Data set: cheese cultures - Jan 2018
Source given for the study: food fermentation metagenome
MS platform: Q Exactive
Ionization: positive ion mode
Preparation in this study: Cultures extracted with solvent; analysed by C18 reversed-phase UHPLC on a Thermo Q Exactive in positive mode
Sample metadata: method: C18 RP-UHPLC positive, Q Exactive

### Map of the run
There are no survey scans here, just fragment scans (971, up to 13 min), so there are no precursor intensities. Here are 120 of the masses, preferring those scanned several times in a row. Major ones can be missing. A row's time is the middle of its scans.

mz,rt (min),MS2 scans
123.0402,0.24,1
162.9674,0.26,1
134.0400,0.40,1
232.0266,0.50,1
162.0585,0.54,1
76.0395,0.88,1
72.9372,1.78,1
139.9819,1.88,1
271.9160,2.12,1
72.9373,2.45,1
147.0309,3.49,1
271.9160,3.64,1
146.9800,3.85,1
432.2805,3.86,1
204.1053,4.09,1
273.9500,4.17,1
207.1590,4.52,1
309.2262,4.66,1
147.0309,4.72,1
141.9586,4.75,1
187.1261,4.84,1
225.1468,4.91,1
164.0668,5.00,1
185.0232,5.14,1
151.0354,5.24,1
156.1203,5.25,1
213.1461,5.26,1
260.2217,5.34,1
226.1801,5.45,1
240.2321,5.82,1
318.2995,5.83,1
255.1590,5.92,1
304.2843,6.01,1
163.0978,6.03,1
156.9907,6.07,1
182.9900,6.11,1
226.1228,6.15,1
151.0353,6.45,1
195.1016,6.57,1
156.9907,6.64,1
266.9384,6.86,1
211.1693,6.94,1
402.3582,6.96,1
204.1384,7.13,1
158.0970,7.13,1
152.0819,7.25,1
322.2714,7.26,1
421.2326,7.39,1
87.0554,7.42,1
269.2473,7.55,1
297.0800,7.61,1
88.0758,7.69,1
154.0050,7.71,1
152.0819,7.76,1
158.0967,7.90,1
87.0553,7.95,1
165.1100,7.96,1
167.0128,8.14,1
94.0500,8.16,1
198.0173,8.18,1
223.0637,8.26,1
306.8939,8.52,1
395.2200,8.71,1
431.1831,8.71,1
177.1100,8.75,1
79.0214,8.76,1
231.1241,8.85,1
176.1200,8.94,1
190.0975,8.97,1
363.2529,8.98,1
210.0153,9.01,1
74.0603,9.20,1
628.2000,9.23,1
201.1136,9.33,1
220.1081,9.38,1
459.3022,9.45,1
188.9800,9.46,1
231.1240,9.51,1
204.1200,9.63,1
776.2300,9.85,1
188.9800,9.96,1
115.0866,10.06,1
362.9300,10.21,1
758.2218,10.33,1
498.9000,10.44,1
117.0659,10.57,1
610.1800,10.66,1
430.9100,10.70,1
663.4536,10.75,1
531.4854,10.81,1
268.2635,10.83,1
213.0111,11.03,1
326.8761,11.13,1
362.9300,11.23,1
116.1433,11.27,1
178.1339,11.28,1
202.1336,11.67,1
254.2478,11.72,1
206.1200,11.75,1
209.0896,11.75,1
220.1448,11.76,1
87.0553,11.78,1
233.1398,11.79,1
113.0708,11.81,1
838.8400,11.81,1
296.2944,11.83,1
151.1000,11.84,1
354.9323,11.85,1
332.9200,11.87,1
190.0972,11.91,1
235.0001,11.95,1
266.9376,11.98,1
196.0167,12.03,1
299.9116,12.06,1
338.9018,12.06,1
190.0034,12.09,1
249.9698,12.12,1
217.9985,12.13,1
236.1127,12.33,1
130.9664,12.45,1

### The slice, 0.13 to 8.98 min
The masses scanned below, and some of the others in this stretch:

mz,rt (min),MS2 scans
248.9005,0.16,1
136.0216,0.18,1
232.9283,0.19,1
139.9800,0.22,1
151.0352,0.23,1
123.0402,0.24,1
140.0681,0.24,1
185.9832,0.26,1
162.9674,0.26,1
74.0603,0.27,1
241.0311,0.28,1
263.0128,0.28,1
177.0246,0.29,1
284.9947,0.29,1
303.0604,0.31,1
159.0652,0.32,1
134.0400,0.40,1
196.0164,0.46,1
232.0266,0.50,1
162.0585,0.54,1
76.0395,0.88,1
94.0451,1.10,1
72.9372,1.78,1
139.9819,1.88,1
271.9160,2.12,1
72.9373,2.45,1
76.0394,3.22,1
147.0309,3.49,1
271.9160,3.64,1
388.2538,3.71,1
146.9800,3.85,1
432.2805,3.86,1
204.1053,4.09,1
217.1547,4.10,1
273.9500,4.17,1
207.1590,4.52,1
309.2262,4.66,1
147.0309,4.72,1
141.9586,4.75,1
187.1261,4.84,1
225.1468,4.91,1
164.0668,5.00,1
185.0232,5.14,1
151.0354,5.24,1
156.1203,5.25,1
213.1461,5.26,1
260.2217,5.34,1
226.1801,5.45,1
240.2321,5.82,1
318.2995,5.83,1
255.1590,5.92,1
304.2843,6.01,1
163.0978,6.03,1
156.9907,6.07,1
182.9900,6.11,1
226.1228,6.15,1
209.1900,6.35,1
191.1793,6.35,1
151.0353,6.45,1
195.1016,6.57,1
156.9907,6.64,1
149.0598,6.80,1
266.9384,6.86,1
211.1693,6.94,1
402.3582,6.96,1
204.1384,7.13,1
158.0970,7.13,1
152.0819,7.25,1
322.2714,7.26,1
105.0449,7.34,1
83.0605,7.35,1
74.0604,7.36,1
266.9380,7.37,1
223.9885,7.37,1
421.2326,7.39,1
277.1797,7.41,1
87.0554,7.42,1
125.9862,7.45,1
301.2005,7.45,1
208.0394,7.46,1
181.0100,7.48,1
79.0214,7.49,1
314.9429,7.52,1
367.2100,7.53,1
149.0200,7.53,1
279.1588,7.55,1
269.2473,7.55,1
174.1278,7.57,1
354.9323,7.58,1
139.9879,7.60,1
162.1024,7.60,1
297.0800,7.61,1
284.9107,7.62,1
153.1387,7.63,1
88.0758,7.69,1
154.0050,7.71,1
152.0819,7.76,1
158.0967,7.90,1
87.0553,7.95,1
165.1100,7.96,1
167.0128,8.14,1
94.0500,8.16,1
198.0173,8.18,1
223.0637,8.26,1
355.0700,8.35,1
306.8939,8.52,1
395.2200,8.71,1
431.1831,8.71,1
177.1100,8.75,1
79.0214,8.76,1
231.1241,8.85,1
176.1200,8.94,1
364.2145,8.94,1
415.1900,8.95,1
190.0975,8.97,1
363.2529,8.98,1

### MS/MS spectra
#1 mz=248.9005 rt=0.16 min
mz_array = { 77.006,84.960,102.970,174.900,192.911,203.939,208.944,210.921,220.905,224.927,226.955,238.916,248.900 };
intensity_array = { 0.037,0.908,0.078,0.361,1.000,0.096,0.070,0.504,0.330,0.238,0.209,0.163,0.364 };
Likely inorganic or metal-containing ion.

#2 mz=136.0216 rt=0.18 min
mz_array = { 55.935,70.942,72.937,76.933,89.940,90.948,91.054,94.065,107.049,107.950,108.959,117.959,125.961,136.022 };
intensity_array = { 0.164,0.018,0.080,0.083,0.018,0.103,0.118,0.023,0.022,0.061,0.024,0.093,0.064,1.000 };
Likely inorganic or metal-containing ion.

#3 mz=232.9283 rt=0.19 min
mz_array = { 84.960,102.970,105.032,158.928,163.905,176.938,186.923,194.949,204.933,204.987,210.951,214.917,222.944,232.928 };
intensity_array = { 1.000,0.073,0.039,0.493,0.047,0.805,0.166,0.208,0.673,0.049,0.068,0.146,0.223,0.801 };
Likely inorganic or metal-containing ion.

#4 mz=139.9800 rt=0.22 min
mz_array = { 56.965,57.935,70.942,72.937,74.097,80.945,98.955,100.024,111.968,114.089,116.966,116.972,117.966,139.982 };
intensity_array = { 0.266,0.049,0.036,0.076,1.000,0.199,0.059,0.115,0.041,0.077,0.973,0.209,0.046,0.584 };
Likely inorganic or metal-containing ion.

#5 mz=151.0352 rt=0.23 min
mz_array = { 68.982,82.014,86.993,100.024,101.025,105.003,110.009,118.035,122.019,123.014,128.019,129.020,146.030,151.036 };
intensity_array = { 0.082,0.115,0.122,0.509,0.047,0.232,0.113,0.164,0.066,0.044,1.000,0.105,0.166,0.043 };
Probably not a sample metabolite as such: magnesium adduct ion, MgC5H7N2O2+.

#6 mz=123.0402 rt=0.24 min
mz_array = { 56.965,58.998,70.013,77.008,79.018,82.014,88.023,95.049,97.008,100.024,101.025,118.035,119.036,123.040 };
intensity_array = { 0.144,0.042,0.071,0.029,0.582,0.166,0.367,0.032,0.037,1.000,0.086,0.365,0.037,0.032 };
Probably not a sample metabolite as such: magnesium adduct ion, MgC4H7N2O+. This scan alone may not settle the call.

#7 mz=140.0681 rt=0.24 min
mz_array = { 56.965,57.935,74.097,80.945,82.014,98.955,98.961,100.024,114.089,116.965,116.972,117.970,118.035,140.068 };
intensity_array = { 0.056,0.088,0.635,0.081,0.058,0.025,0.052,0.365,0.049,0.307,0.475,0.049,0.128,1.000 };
Tentative composition C5H11NNaO2+. Another ion of the same compound would help confirm this. Much of the strong signal is not assigned to this ion.

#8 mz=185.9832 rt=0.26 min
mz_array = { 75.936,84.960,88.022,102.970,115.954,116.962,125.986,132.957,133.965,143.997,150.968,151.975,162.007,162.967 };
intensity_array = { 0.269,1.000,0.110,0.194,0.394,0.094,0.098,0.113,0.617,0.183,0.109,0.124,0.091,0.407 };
Likely inorganic or metal-containing ion.

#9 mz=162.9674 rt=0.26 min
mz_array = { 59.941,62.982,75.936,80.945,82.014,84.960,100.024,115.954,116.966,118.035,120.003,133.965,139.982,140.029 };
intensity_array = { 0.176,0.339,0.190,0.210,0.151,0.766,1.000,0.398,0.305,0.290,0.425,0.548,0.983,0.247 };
Likely inorganic or metal-containing ion.

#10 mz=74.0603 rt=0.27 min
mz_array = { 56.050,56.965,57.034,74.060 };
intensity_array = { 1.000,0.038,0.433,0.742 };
C3H8NO+; most likely C3H7NO as [M+H]+. No structure assigned.
Peaks: m/z 74.060 precursor | m/z 57.034 C3H5O+ (loss of NH3) | m/z 56.050 C3H6N+ (loss of H2O)
Candidates for C3H7NO [M+H]+, with the chance of each: Aminoacetone, CC(=O)CN (0.21) | Propanamide, CCC(N)=O (0.04) | 3-Aminopropanal, NCCC=O (0.03) | something else (0.72)

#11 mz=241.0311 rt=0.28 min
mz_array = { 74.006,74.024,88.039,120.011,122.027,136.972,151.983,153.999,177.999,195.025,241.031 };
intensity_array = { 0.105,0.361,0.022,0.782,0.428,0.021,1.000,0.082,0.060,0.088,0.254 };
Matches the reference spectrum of Cystine. Formula C6H12N2O4S2, ion [M+H]+, structure NC(CSSCC(N)C(=O)O)C(=O)O. Compound class: Organic acids and derivatives / Carboxylic acids and derivatives.
Peaks: m/z 241.031 precursor | m/z 195.025 C5H11N2O2S2+ (loss of CH2O2) | m/z 177.999 C5H8NO2S2+ (loss of CH5NO2) | m/z 153.999 C3H8NO2S2+ (loss of C3H5NO2) | m/z 151.983 C3H6NO2S2+ (loss of C3H7NO2) | m/z 136.972 C3H5O2S2+ | m/z 122.027 C3H8NO2S+ | m/z 120.011 C3H6NO2S+ | m/z 88.039 C3H6NO2+ | m/z 74.024 C2H4NO2+ | m/z 74.006 C2H4NS+

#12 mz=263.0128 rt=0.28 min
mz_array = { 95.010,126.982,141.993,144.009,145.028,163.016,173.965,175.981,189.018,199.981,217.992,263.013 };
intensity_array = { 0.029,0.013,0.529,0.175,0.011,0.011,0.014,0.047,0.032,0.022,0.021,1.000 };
Elutes with scan 11, and the two masses fit one molecule, C6H12N2O4S2, as [M+H]+ there and [M+Na]+ here. [M+Na]+ of C6H12N2O4S2, probably Cystine, NC(CSSCC(N)C(=O)O)C(=O)O. Likely class: Carboxylic acids and derivatives.
Peaks: m/z 263.013 precursor | m/z 217.992 C5H9NNaO3S2+ (loss of CH3NO) | m/z 199.981 C5H7NNaO2S2+ (loss of CH5NO2) | m/z 189.018 C5H10NaO4S+ (loss of CH2N2S) | m/z 175.981 C3H7NNaO2S2+ (loss of C3H5NO2) | m/z 144.009 C3H7NNaO2S+ | m/z 141.993 C3H5NNaO2S+ | m/z 95.010 C3H4NaO2+
Candidates for C6H12N2O4S2 [M+Na]+, with the chance of each: Cystine, NC(CSSCC(N)C(=O)O)C(=O)O (0.78) | something else (0.22)

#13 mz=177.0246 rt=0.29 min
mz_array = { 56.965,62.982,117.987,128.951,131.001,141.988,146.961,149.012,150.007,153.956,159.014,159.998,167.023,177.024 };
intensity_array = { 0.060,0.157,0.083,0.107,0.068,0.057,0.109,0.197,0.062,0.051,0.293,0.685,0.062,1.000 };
Losses from the precursor: NH3 to 159.998, H2O to 159.014. Candidate ion formulas, none certain: C4H6FN4OS+ 0.79. Top candidate: [M+H]+ of C4H5FN4OS. If C4H6FN4OS+: assigned ions: 159.998 C4H3FN3OS+, 159.014 C4H4FN4S+, 141.988 C4HFN3S+.

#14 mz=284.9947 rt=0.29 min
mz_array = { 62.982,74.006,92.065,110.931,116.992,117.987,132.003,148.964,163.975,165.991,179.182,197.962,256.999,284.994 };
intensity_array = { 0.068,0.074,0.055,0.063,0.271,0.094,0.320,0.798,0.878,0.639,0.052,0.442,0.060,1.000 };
Elutes with scan 11, and together they fit one molecule, C6H12N2O4S2, as [M+H]+ there and [M+2Na-H]+ here. From this scan alone: Likely inorganic or metal-containing ion.

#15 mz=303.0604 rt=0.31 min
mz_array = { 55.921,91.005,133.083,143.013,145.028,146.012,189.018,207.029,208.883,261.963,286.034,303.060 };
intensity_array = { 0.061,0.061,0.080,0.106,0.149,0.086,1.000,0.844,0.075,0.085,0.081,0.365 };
Likely metal adduct ion.

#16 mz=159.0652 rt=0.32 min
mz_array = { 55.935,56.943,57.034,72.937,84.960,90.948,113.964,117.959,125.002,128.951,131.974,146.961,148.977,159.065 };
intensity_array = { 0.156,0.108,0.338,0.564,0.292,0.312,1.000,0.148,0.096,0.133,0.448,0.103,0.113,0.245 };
Tentative composition C7H11O4+. This spectrum alone may not be enough to confirm it. Much of the strong signal is not assigned to this ion.

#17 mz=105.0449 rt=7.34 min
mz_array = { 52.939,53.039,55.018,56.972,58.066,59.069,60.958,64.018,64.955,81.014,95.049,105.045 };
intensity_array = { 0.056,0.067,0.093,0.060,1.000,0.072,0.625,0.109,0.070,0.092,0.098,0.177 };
No confident match or formula.

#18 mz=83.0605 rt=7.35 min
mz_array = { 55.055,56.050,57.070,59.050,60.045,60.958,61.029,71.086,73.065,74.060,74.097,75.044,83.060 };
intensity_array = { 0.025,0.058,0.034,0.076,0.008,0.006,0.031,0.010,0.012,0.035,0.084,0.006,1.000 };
Tentative composition C4H7N2+.

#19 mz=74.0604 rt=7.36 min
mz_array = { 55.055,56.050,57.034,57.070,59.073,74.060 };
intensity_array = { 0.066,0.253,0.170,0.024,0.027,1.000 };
Tentative composition C3H8NO+.
Peaks: m/z 74.060 precursor | m/z 57.034 C3H5O+ (loss of NH3) | m/z 56.050 C3H6N+ (loss of H2O)
Candidates for C3H7NO [M+H]+, with the chance of each: 2-aminoprop-2-en-1-ol, C=C(N)CO (0.15) | N-Methylacetamide, CNC(C)=O (0.11) | Propanamide, CCC(N)=O (0.09) | 3-aminoprop-2-en-1-ol, NC=CCO (0.08) | Aminoacetone, CC(=O)CN (0.07) | something else (0.50)

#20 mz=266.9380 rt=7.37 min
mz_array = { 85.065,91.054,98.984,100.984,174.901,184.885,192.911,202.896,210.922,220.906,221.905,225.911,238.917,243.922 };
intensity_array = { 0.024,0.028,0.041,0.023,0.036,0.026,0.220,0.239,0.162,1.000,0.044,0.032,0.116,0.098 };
Likely inorganic or metal-containing ion.

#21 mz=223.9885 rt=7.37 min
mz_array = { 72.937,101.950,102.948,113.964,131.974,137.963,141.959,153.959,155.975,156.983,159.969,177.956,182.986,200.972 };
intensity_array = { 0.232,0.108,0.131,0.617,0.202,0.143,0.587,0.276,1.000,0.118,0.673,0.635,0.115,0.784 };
Likely inorganic or metal-containing ion.

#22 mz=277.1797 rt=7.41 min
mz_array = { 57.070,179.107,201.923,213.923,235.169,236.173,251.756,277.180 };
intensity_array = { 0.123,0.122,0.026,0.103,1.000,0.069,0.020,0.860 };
[M+H]+ of C17H24O3; a weak lead is (2,6-ditert-butyl-4-formylphenyl) acetate, CC(=O)Oc1c(C(C)(C)C)cc(C=O)cc1C(C)(C)C or something close to it.
Peaks: m/z 277.180 precursor | m/z 235.169 C15H23O2+ (loss of C2H2O) | m/z 179.107 C11H15O2+ (loss of C6H10O) | m/z 57.070 C4H9+
Candidates for C17H24O3 [M+H]+, with the chance of each: (2,6-ditert-butyl-4-formylphenyl) acetate, CC(=O)Oc1c(C(C)(C)C)cc(C=O)cc1C(C)(C)C (0.23) | (2,4-ditert-butyl-6-formylphenyl) acetate, CC(=O)Oc1c(C=O)cc(C(C)(C)C)cc1C(C)(C)C (0.05) | (3,6-ditert-butyl-2-formylphenyl) acetate, CC(=O)Oc1c(C(C)(C)C)ccc(C(C)(C)C)c1C=O (0.03) | CC(=O)OC=C1C=C(C(C)(C)C)C(=O)C(C(C)(C)C)=C1 (0.03) | something else (0.66)

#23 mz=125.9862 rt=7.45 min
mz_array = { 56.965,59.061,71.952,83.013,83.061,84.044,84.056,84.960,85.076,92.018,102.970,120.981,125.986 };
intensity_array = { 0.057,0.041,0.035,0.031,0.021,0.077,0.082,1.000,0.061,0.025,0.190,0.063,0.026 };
Probably not a sample metabolite as such: calcium adduct ion, CaC3H4NO2+.

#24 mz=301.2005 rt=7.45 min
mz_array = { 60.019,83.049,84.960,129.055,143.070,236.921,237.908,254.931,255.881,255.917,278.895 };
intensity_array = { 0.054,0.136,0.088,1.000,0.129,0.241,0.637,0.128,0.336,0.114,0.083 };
No confident match or formula.

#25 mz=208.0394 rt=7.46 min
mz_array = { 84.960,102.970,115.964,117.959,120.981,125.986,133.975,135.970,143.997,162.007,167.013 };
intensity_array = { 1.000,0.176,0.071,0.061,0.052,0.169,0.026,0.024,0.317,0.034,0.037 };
Probably not a sample metabolite as such: calcium adduct ion, CaC7H10N3O2+.

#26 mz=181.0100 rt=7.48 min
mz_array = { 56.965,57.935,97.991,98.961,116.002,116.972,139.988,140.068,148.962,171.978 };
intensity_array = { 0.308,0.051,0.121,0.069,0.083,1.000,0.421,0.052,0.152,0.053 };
Likely inorganic or metal-containing ion.

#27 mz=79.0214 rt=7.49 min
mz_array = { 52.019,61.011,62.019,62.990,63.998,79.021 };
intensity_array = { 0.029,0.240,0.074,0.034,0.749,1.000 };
[M+H]+ of C2H6OS, probably Dimethyl sulfoxide, C[S+](C)[O-]. This scan alone may not settle the call.
Peaks: m/z 79.021 precursor | m/z 62.990 CH3OS+ (loss of CH4) | m/z 61.011 C2H5S+ (loss of H2O)
Candidates for C2H6OS [M+H]+, with the chance of each: Dimethyl sulfoxide, C[S+](C)[O-] (0.84) | something else (0.16)

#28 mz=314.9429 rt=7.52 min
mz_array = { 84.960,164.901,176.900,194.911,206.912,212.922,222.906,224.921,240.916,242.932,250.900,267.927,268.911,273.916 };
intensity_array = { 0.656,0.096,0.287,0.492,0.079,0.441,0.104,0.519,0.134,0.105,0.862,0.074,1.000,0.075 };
Likely inorganic or metal-containing ion.

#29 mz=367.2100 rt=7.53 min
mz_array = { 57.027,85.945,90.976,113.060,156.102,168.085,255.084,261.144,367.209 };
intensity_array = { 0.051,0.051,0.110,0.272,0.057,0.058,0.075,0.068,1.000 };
Tentative composition C18H32NaO6+. This scan alone may not settle the call.

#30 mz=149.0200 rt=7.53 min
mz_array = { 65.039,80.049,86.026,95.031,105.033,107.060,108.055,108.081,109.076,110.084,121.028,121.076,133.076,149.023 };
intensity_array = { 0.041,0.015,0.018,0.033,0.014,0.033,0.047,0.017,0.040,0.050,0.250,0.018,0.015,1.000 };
No confident match or formula.

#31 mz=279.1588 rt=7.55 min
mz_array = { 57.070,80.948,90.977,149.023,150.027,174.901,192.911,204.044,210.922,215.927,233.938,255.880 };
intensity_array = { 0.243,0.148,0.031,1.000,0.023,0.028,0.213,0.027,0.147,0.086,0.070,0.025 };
Candidate ion formulas, none certain: C16H23O4+ 0.24.

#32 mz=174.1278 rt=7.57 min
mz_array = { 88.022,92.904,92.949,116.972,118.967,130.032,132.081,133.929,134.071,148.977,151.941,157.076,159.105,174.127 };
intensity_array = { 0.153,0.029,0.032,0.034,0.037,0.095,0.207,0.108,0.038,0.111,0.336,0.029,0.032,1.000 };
Tentative composition C12H16N+.

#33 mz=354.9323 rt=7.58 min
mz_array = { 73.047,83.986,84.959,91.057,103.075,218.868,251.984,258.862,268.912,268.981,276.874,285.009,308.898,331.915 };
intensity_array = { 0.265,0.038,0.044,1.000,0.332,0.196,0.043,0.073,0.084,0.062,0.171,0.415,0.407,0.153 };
Likely inorganic or metal-containing ion. This scan alone may not settle the call.

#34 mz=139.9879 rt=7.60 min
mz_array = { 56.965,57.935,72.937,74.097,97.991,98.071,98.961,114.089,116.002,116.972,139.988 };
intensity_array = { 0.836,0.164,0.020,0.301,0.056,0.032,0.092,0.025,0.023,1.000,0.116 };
Likely inorganic or metal-containing ion.

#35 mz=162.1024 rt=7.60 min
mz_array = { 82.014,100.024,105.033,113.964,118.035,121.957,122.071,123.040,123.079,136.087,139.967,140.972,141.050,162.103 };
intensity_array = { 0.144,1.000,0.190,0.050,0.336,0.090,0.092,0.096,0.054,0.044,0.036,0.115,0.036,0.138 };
Tentative composition C9H12N3+. This spectrum alone may not be enough to confirm it. Much of the strong signal is not assigned to this ion.

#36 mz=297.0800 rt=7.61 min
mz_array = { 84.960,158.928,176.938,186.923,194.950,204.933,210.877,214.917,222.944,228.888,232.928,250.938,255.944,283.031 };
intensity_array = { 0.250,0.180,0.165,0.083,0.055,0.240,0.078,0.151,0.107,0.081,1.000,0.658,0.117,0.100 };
Probably not a sample metabolite as such: iron adduct ion, FeC10H25O4S+.

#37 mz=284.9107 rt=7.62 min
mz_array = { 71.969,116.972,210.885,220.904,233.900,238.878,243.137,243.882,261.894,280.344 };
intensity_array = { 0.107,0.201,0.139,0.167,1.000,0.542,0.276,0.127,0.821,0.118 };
Likely inorganic or metal-containing ion.

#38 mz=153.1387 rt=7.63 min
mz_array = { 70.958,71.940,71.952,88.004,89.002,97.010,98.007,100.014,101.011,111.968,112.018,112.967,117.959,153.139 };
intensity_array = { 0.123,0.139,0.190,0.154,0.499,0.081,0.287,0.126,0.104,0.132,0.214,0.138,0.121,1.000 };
Tentative composition C9H17N2+. Another ion of the same compound would help confirm this. Much of the strong signal is not assigned to this ion.

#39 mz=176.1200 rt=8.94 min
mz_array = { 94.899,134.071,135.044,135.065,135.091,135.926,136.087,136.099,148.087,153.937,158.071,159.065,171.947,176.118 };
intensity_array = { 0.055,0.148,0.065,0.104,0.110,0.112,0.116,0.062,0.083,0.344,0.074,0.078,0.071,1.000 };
Unknown.

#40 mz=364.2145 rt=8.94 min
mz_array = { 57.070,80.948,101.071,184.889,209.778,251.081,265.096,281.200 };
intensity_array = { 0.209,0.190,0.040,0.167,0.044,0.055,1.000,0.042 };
Unknown.

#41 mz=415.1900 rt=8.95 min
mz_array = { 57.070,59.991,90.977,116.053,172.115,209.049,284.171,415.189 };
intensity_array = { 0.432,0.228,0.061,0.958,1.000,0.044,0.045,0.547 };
Tentative composition C18H36N2NaOS3+. Another ion of the same compound would help confirm this.
Peaks: m/z 415.189 precursor | m/z 172.115 C9H18NS+ | m/z 116.053 C5H10NS+ | m/z 59.991 CH2NS+ | m/z 57.070 C4H9+

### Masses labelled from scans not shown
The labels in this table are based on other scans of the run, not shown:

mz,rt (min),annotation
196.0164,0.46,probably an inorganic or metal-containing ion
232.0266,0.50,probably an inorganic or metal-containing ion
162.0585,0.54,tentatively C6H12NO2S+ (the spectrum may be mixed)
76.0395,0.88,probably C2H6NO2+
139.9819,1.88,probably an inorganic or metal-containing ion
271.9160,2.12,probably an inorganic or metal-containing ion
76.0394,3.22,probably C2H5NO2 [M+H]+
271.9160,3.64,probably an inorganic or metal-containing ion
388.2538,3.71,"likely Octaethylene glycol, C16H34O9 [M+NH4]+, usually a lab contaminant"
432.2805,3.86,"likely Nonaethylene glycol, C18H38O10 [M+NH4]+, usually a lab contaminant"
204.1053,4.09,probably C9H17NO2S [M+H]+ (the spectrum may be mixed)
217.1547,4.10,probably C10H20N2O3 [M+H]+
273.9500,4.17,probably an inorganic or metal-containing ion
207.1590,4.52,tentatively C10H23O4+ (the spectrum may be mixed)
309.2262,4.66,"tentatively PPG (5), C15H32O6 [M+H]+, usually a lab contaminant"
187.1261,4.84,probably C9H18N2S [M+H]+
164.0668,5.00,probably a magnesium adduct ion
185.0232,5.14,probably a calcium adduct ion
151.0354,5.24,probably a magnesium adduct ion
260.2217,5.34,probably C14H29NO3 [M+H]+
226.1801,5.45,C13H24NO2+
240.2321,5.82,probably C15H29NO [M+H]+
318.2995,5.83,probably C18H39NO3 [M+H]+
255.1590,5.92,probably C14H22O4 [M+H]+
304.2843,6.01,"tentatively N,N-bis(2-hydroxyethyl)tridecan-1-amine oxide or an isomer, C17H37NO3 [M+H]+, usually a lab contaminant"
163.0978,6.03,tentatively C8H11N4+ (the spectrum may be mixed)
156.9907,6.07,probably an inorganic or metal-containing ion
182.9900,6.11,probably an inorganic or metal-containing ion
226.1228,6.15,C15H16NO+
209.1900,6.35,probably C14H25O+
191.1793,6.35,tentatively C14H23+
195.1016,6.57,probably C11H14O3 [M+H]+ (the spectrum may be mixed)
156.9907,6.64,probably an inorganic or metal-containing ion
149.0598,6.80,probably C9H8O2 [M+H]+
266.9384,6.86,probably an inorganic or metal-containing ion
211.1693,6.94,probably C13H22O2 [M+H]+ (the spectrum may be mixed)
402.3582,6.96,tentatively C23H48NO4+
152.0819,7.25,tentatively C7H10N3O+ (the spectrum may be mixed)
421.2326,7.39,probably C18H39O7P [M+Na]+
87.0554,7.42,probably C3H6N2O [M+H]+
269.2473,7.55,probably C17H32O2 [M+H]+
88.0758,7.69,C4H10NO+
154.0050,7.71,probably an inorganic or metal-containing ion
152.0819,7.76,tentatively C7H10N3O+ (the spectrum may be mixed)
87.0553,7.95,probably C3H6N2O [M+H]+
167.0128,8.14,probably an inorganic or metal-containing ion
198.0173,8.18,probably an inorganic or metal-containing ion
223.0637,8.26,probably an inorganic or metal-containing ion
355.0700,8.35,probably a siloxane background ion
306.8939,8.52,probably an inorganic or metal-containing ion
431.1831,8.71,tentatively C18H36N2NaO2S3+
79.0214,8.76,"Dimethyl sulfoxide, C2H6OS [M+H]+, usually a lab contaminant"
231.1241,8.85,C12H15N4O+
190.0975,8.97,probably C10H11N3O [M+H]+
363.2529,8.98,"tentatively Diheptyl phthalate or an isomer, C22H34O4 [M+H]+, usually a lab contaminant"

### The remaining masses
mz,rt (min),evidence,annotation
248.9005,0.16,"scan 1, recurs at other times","probably an inorganic or metal-containing ion (perhaps background, or a peak's tail)"
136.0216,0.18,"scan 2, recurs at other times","probably an inorganic or metal-containing ion (perhaps background, or a peak's tail)"
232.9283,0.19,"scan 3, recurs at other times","probably an inorganic or metal-containing ion (perhaps background, or a peak's tail)"
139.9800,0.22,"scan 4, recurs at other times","probably an inorganic or metal-containing ion (perhaps background, or a peak's tail)"
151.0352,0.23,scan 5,probably a magnesium adduct ion
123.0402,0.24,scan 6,probably a magnesium adduct ion
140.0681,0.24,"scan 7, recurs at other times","tentatively C5H11NNaO2+ (the spectrum may be mixed) (perhaps background, or a peak's tail)"
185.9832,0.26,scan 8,probably an inorganic or metal-containing ion
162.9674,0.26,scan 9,probably an inorganic or metal-containing ion
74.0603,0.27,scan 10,probably C3H7NO [M+H]+
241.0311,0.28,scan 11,"putatively Cystine, C6H12N2O4S2 [M+H]+"
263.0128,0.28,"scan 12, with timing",probably [M+Na]+ of the molecule that gives 241.0311 (putatively Cystine)
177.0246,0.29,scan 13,unknown
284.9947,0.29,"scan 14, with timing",probably [M+2Na-H]+ of the molecule that gives 241.0311 (putatively Cystine)
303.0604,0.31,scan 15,probably a metal adduct ion
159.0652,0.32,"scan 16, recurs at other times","tentatively C7H11O4+ (the spectrum may be mixed) (perhaps background, or a peak's tail)"
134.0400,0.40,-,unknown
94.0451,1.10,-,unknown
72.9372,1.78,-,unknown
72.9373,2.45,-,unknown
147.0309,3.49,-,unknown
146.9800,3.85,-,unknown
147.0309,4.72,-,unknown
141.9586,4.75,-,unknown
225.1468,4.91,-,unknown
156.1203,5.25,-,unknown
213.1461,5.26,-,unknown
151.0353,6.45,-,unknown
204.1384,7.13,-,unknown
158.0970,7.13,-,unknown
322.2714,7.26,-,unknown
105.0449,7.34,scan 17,unknown
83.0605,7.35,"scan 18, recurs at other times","tentatively C4H7N2+ (perhaps background, or a peak's tail)"
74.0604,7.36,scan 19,tentatively C3H8NO+
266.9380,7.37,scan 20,probably an inorganic or metal-containing ion
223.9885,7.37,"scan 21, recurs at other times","probably an inorganic or metal-containing ion (perhaps background, or a peak's tail)"
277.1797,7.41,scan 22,"tentatively (2,6-ditert-butyl-4-formylphenyl) acetate or an isomer, C17H24O3 [M+H]+, usually a lab contaminant"
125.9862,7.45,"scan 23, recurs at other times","probably a calcium adduct ion (perhaps background, or a peak's tail)"
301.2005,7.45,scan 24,unknown
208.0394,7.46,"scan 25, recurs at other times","probably a calcium adduct ion (perhaps background, or a peak's tail)"
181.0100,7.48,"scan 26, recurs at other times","probably an inorganic or metal-containing ion (perhaps background, or a peak's tail)"
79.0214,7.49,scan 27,"likely Dimethyl sulfoxide, C2H6OS [M+H]+, usually a lab contaminant"
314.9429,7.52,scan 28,probably an inorganic or metal-containing ion
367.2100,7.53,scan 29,tentatively C18H32NaO6+
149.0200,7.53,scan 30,unknown
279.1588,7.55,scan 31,unknown
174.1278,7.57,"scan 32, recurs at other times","tentatively C12H16N+ (perhaps background, or a peak's tail)"
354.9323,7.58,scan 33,probably an inorganic or metal-containing ion
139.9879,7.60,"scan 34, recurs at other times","probably an inorganic or metal-containing ion (perhaps background, or a peak's tail)"
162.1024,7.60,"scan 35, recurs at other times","tentatively C9H12N3+ (the spectrum may be mixed) (perhaps background, or a peak's tail)"
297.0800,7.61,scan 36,probably an iron adduct ion
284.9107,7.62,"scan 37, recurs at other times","probably an inorganic or metal-containing ion (perhaps background, or a peak's tail)"
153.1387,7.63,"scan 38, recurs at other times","tentatively C9H17N2+ (the spectrum may be mixed) (perhaps background, or a peak's tail)"
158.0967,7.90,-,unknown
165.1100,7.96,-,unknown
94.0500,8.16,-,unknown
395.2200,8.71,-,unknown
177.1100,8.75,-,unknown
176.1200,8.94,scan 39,unknown
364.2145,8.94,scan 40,unknown
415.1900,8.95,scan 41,tentatively C18H36N2NaOS3+

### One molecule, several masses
- At 0.28 min, 3 masses probably come from one molecule, putatively Cystine (C6H12N2O4S2): 241.0311 [M+H]+, 263.0128 [M+Na]+ and 284.9947 [M+2Na-H]+.